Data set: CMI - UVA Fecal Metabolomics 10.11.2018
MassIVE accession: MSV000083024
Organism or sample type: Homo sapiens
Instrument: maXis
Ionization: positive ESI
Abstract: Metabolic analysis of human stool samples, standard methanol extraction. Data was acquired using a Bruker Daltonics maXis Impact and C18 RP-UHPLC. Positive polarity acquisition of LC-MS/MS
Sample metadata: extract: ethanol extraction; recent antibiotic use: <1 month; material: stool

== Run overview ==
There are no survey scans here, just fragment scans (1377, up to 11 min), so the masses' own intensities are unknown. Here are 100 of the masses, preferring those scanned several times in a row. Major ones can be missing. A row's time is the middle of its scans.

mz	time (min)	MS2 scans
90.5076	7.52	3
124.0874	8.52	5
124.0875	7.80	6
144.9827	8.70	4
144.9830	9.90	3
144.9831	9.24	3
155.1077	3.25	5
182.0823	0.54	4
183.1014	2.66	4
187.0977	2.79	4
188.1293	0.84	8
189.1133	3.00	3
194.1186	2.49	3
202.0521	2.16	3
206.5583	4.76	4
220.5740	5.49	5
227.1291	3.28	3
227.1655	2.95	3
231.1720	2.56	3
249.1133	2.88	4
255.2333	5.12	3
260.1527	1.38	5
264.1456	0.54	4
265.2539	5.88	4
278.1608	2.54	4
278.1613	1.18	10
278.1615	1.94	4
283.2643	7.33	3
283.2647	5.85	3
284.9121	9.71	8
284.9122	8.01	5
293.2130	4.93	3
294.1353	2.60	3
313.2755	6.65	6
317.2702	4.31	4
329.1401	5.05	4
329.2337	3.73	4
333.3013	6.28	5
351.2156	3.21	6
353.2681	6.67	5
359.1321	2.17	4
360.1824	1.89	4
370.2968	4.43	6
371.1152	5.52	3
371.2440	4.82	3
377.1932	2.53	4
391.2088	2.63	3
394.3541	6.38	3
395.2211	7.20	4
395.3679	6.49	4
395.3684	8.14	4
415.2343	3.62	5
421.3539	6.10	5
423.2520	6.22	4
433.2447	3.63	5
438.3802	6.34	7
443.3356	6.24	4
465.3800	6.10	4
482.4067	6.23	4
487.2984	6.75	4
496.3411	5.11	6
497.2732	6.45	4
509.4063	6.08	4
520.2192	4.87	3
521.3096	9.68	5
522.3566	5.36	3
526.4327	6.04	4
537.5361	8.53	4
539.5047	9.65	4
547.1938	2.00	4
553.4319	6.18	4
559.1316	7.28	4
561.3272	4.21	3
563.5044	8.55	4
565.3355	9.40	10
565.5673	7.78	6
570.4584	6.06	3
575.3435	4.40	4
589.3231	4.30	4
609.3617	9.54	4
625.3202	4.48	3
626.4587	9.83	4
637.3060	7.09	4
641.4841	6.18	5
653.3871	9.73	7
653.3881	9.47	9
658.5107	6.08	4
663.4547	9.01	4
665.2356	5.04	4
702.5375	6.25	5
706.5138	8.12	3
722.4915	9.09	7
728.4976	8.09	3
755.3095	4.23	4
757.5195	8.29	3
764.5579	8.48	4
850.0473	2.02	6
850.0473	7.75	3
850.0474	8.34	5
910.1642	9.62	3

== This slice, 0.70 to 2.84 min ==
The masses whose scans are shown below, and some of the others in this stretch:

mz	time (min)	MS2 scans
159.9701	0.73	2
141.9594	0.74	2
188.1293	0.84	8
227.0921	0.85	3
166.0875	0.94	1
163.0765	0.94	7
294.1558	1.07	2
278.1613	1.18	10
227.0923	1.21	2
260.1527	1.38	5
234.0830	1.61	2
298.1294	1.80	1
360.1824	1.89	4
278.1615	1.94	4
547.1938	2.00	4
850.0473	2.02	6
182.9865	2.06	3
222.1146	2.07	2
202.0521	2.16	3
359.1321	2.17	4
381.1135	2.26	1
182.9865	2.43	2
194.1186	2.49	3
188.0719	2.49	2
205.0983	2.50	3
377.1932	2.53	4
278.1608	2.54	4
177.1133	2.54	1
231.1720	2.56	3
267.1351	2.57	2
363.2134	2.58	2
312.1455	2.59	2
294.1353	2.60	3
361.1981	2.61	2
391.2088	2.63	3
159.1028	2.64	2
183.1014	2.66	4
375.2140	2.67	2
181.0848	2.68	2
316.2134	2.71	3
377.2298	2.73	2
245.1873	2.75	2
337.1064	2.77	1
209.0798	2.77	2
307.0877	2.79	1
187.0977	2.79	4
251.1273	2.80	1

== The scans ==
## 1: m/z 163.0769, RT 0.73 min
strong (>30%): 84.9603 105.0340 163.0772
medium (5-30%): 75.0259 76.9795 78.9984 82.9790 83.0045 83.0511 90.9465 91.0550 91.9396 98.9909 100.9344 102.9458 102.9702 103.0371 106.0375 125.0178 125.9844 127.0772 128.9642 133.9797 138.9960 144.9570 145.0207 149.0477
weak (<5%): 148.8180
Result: Ion formula probably C10H11O2+. Possibly formed in the source.

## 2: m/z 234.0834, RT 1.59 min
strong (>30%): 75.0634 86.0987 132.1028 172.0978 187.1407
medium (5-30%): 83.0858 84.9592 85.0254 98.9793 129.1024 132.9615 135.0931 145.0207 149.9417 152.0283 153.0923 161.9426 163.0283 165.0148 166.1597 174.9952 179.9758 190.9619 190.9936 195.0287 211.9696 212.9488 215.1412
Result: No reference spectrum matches. No confident formula. By mass alone: 83.0858 C6H11+.

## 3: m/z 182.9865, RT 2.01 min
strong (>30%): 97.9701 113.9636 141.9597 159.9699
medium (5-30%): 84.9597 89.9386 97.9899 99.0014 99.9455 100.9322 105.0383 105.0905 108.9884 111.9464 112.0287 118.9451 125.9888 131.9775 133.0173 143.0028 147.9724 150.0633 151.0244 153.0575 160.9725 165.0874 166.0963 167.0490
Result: Likely inorganic or metal-containing ion. A better scan would help confirm this. (p = 0.74)

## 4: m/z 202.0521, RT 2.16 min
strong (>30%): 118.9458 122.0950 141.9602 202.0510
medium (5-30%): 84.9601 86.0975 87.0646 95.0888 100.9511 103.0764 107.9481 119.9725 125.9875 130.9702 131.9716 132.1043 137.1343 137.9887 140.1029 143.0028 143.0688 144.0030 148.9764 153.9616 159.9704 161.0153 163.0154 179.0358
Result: [M+Na]+ of C6H13NO3S; best candidate, uncertain: Cyclamate, O=S(=O)(O)NC1CCCCC1. Much of the strong signal is not assigned to this ion.

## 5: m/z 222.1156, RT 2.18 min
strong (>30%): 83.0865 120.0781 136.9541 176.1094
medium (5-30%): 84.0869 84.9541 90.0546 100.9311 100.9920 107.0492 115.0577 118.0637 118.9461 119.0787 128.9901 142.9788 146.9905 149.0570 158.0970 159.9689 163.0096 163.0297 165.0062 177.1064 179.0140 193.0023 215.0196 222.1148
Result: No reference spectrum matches. No confident formula. Mass differences fit CH2O2 to 176.1094. By mass alone: 90.0546 C3H8NO2+, 83.0865 C6H11+.

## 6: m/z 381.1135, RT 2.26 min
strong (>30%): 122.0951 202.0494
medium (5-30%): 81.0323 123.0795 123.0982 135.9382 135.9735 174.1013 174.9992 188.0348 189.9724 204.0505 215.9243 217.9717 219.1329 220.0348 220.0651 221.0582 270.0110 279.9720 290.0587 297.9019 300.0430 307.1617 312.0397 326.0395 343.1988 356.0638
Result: Ion formula probably C17H21N2O6S+. (p = 0.58).
Peak formulas, by exact mass:
- 174.9992 C4H3N2O6+
- 188.0348 C10H6NO3+
- 202.0494 C11H8NO3+
- 220.0651 C8H14NO4S+
- 221.0582 C10H9N2O4+
- 300.0430 C11H12N2O6S+•

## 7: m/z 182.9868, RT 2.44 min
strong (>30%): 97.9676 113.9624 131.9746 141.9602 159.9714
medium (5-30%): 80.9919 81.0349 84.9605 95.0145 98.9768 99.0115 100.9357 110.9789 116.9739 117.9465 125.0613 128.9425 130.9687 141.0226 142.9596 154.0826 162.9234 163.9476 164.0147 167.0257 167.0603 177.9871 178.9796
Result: Likely inorganic or metal-containing ion. A better scan would help confirm this. (p = 0.70)

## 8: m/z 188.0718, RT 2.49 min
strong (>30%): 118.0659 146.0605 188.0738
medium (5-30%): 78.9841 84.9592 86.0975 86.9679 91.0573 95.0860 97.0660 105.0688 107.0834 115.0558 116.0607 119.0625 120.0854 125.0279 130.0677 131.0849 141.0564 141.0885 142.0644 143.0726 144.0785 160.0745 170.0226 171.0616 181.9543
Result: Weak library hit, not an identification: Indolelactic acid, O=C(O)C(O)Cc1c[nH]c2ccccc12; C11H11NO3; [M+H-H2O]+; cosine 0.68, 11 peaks. Candidate ion formulas, none certain: C11H10NO2+ 0.95. If C11H10NO2+: assigned ions: 146.0605 C9H8NO+, 118.0659 C8H8N+, 115.0558 C9H7+. Mass differences fit C2H2O to 146.0605.

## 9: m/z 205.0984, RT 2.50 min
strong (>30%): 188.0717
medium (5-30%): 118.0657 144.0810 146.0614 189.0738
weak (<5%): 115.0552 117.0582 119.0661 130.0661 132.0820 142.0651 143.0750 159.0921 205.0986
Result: Tryptophan, C11H12N2O2, [M+H]+, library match (level 2). SMILES c1[nH]c2ccccc2c1CC(N)C(=O)O The isomer O=C(O)CNCc1c[nH]c2ccccc12 fits about as well.
Peak formulas, by exact mass:
- 115.0552 C9H7+ (loss of C2H6N2O2)
- 118.0657 C8H8N+ (loss of C3H5NO2)
- 130.0661 C9H8N+ (loss of C2H5NO2)
- 132.0820 C9H10N+ (loss of C2H3NO2)
- 142.0651 C10H8N+ (loss of CH5NO2)
- 144.0810 C10H10N+ (loss of CH3NO2)
- 146.0614 C9H8NO+ (loss of C2H5NO)
- 159.0921 C10H11N2+ (loss of CH2O2)
- 188.0717 C11H10NO2+ (loss of NH3)
- 205.0986 precursor

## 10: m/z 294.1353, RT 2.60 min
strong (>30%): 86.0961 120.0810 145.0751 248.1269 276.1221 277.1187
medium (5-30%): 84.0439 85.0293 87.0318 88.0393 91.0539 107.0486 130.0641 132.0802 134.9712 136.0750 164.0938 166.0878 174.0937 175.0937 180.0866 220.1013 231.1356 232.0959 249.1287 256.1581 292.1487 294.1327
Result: Ion formula C15H20NO5+; adduct and structure open. (p = 0.99).
Peak formulas, by exact mass:
- 84.0439 C4H6NO+
- 85.0293 C4H5O2+
- 86.0961 C5H12N+
- 88.0393 C3H6NO2+
- 91.0539 C7H7+
- 107.0486 C7H7O+
- 120.0810 C8H10N+
- 132.0802 C9H10N+
- 164.0938 C6H14NO4+
- 166.0878 C9H12NO2+
- 180.0866 C6H14NO5+
- 294.1327 precursor

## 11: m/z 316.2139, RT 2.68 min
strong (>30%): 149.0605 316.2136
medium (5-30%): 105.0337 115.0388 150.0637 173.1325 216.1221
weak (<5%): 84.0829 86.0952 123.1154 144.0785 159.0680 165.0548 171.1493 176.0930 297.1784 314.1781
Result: Ion formula probably C16H30NO5+. A better scan would help confirm this. (p = 0.87).
Peak formulas, by exact mass:
- 105.0337 C7H5O+
- 115.0388 C5H7O3+
- 149.0605 C9H9O2+
- 173.1325 C13H17+
- 176.0930 C7H14NO4+
- 316.2136 precursor

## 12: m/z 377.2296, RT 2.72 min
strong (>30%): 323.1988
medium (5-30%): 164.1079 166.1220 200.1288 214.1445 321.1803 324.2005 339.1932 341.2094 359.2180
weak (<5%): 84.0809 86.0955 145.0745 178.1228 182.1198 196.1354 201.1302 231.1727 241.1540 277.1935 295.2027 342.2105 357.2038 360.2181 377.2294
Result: Likely formula C17H32N2O7 ([M+H]+, ion C17H33N2O7+). (p = 0.81).
Peak formulas, by exact mass:
- 164.1079 C10H14NO+
- 182.1198 C10H16NO2+
- 200.1288 C10H18NO3+
- 214.1445 C11H20NO3+
- 231.1727 C11H23N2O3+
- 323.1988 C17H27N2O4+ (loss of 3 H2O)
- 341.2094 C17H29N2O5+ (loss of 2 H2O)
- 359.2180 C17H31N2O6+ (loss of H2O)
- 377.2294 precursor

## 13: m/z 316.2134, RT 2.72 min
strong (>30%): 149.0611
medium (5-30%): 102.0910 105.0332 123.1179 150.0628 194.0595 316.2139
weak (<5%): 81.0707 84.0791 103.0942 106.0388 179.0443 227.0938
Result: Ion formula probably C16H30NO5+. A better scan would help confirm this. (p = 0.83).
Peak formulas, by exact mass:
- 102.0910 C5H12NO+
- 105.0332 C7H5O+
- 123.1179 C9H15+
- 149.0611 C9H9O2+
- 316.2139 precursor
Possible structures (probability):
- COC(=O)CCC(=O)OCCN1C(C)(C)CC(O)CC1(C)C as [M+H]+, p=28%
- CCCCCC(=O)CCC1C(O)CC(=O)C1CCC(=O)O as [M+NH4]+, p=4%
- C=C(CC(=O)OC)OOCCN1C(C)(C)CC(O)CC1(C)C as [M+H]+, p=3%
- other, p=65%

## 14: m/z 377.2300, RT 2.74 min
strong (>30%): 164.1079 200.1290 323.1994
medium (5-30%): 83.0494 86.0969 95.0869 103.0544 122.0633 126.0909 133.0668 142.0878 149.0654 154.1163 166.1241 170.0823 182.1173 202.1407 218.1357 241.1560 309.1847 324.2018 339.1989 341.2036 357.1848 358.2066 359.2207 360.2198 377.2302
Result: Likely formula C17H32N2O7 ([M+H]+, ion C17H33N2O7+). A better scan would help confirm this. (p = 0.76).
Peak formulas, by exact mass:
- 83.0494 C5H7O+
- 86.0969 C5H12N+
- 95.0869 C7H11+
- 103.0544 C8H7+
- 126.0909 C7H12NO+
- 142.0878 C7H12NO2+
- 164.1079 C10H14NO+
- 166.1241 C10H16NO+
- 170.0823 C8H12NO3+
- 182.1173 C10H16NO2+
- 200.1290 C10H18NO3+
- 241.1560 C12H21N2O3+
- 309.1847 C16H25N2O4+
- 323.1994 C17H27N2O4+ (loss of 3 H2O)
- 359.2207 C17H31N2O6+ (loss of H2O)
- 377.2302 precursor

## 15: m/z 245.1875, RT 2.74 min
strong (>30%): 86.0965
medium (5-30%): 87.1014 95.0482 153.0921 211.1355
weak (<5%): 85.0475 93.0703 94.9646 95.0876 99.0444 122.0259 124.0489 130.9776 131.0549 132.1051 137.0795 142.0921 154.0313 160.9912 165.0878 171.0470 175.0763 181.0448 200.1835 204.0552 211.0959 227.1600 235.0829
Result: Likely formula C12H24N2O3 ([M+H]+, ion C12H25N2O3+). (p = 0.90).
Peak formulas, by exact mass:
- 86.0965 C5H12N+
- 99.0444 C5H7O2+
- 153.0921 C9H13O2+
Possible structures for C12H24N2O3 [M+H]+ (probability):
- Leucylleucine, CC(C)CC(N)C(=O)NC(CC(C)C)C(=O)O, p=21%
- H-Leu-Ile-OH, CCC(C)C(NC(=O)C(N)CC(C)C)C(=O)O, p=5%
- 2-[[(2S)-2-amino-4-methylpentanoyl]amino]hexanoic acid, CCCCC(NC(=O)C(N)CC(C)C)C(=O)O, p=5%
- other, p=69%

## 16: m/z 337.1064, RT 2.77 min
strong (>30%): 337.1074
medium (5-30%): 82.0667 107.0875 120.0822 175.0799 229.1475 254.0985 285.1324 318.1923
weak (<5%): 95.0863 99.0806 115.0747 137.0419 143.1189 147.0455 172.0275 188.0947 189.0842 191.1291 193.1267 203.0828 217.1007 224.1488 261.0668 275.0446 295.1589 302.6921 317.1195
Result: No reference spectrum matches. No confident formula. By mass alone: 120.0822 C8H10N+, 95.0863 C7H11+, 82.0667 C5H8N+. Often a marker: 120.0822 (phenylalanine immonium); isomers are possible.

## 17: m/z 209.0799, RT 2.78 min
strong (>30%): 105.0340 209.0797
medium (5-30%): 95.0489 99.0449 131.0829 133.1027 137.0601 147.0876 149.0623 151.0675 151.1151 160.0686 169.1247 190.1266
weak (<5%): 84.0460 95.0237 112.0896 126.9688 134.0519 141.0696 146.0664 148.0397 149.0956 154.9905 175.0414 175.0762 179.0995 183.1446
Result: Ion formula probably C9H14NaO4+. A better scan would help confirm this.

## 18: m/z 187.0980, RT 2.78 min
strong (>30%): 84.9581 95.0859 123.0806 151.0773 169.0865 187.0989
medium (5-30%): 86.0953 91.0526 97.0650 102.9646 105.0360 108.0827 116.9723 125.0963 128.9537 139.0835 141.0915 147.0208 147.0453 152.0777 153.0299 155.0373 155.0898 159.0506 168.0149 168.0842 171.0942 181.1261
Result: Ion formula probably C9H15O4+. (p = 0.83).
Peak formulas, by exact mass:
- 95.0859 C7H11+ (loss of C2H4O4)
- 97.0650 C6H9O+ (loss of C3H6O3)
- 123.0806 C8H11O+ (loss of CH2O2 + H2O)
- 125.0963 C8H13O+ (loss of CH2O3)
- 141.0915 C8H13O2+ (loss of CH2O2)
- 151.0773 C9H11O2+ (loss of 2 H2O)
- 169.0865 C9H13O3+ (loss of H2O)
- 187.0989 precursor

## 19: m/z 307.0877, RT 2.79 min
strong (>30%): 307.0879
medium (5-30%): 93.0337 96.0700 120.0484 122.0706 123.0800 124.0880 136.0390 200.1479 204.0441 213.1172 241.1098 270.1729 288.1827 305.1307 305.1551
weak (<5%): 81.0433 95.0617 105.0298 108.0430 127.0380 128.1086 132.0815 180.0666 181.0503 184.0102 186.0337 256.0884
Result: Likely formula C13H14N4O3S ([M+H]+, ion C13H15N4O3S+). (p = 0.78).
Peak formulas, by exact mass:
- 93.0337 C6H5O+
- 95.0617 C5H7N2+
- 105.0298 C2H5N2O3+
- 108.0430 C4H4N4+•
- 120.0484 C4H10NOS+
- 124.0880 C6H10N3+
- 127.0380 C4H5N3O2+•
- 132.0815 C9H10N+
- 180.0666 C9H10NO3+
- 181.0503 C7H7N3O3+•
- 186.0337 C6H8N3O2S+
- 204.0441 C6H10N3O3S+
- 241.1098 C13H13N4O+ (loss of H2O2S)
- 307.0879 precursor
Possible structures for C13H14N4O3S [M+H]+ (probability):
- formylsulfamethin, Cc1cc(NS(=O)(=O)c2ccc(NC=O)cc2)nc(C)n1, p=38%
- 4-[(2,6-dimethylpyrimidin-4-yl)sulfamoyl]benzamide, Cc1cc(NS(=O)(=O)c2ccc(C(N)=O)cc2)nc(C)n1, p=6%
- C=Nc1ccc(S(=O)(=O)Nc2nc(C)cc(C)n2)cc1O (in silico), p=5%
- other, p=51%

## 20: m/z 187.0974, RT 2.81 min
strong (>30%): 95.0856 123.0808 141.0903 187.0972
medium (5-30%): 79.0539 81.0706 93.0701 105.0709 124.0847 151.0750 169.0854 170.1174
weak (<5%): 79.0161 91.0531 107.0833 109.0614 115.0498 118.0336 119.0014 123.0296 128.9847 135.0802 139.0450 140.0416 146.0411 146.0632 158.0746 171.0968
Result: Likely formula C9H14O4 ([M+H]+, ion C9H15O4+). (p = 0.87).
Peak formulas, by exact mass:
- 79.0539 C6H7+
- 81.0706 C6H9+
- 93.0701 C7H9+ (loss of C2H6O4)
- 95.0856 C7H11+ (loss of C2H4O4)
- 105.0709 C8H9+
- 123.0808 C8H11O+ (loss of CH2O2 + H2O)
- 151.0750 C9H11O2+ (loss of 2 H2O)
- 187.0972 precursor

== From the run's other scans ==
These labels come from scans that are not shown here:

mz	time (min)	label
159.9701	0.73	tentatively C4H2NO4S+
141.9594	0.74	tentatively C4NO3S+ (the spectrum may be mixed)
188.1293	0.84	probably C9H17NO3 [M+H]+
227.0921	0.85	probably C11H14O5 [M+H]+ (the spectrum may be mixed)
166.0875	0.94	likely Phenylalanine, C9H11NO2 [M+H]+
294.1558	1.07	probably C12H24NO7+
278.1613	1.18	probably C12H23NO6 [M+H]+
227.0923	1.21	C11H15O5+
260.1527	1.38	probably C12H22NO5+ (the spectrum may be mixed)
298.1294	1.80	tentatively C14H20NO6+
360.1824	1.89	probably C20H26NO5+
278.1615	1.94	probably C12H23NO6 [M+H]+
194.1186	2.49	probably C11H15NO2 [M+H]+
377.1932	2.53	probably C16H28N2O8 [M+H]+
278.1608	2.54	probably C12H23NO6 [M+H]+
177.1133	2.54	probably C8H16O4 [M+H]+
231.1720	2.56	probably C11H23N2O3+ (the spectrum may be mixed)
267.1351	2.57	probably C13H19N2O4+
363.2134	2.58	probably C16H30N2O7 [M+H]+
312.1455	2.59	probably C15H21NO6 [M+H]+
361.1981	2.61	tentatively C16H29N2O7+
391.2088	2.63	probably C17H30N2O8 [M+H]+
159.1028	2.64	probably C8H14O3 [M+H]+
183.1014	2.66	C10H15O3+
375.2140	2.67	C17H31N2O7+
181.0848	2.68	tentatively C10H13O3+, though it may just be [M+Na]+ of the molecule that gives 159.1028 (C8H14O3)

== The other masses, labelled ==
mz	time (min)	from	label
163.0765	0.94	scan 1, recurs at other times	tentatively C10H11O2+ (perhaps background, or a peak's tail)
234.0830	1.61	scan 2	unassigned
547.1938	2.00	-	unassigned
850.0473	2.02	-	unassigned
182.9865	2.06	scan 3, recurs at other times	probably an inorganic or metal-containing ion (perhaps background, or a peak's tail)
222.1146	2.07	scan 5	unassigned
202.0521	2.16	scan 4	tentatively Cyclamate, C6H13NO3S [M+Na]+ (the spectrum may be mixed)
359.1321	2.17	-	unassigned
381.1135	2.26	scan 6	tentatively C17H21N2O6S+
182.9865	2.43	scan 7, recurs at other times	probably an inorganic or metal-containing ion (perhaps background, or a peak's tail)
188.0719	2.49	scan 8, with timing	probably [M+H-NH3]+ of the molecule that gives 205.0983 (putatively Tryptophan or an isomer)
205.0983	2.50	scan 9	putatively Tryptophan or an isomer, C11H12N2O2 [M+H]+
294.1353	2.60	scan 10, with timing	probably [M+H-H2O]+ of the molecule that gives 312.1455 (C15H21NO6)
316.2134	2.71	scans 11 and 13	tentatively C16H30NO5+
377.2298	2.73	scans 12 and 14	probably C17H32N2O7 [M+H]+
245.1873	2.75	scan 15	probably C12H24N2O3 [M+H]+
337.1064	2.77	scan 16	unassigned
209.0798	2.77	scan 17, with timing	probably [M+Na]+ of the molecule that gives 187.0977 (C9H14O4)
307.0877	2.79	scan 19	probably C13H14N4O3S [M+H]+
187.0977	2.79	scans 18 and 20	probably C9H14O4 [M+H]+
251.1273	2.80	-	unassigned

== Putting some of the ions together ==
- At 2.50 min, 2 masses probably come from one molecule, putatively Tryptophan or an isomer (C11H12N2O2): 205.0983 [M+H]+ and 188.0719 [M+H-NH3]+.
- At 2.59 min, 2 masses probably come from one molecule, C15H21NO6: 312.1455 [M+H]+ and 294.1353 [M+H-H2O]+.
- At 2.79 min, 2 masses probably come from one molecule, C9H14O4: 187.0977 [M+H]+ and 209.0798 [M+Na]+.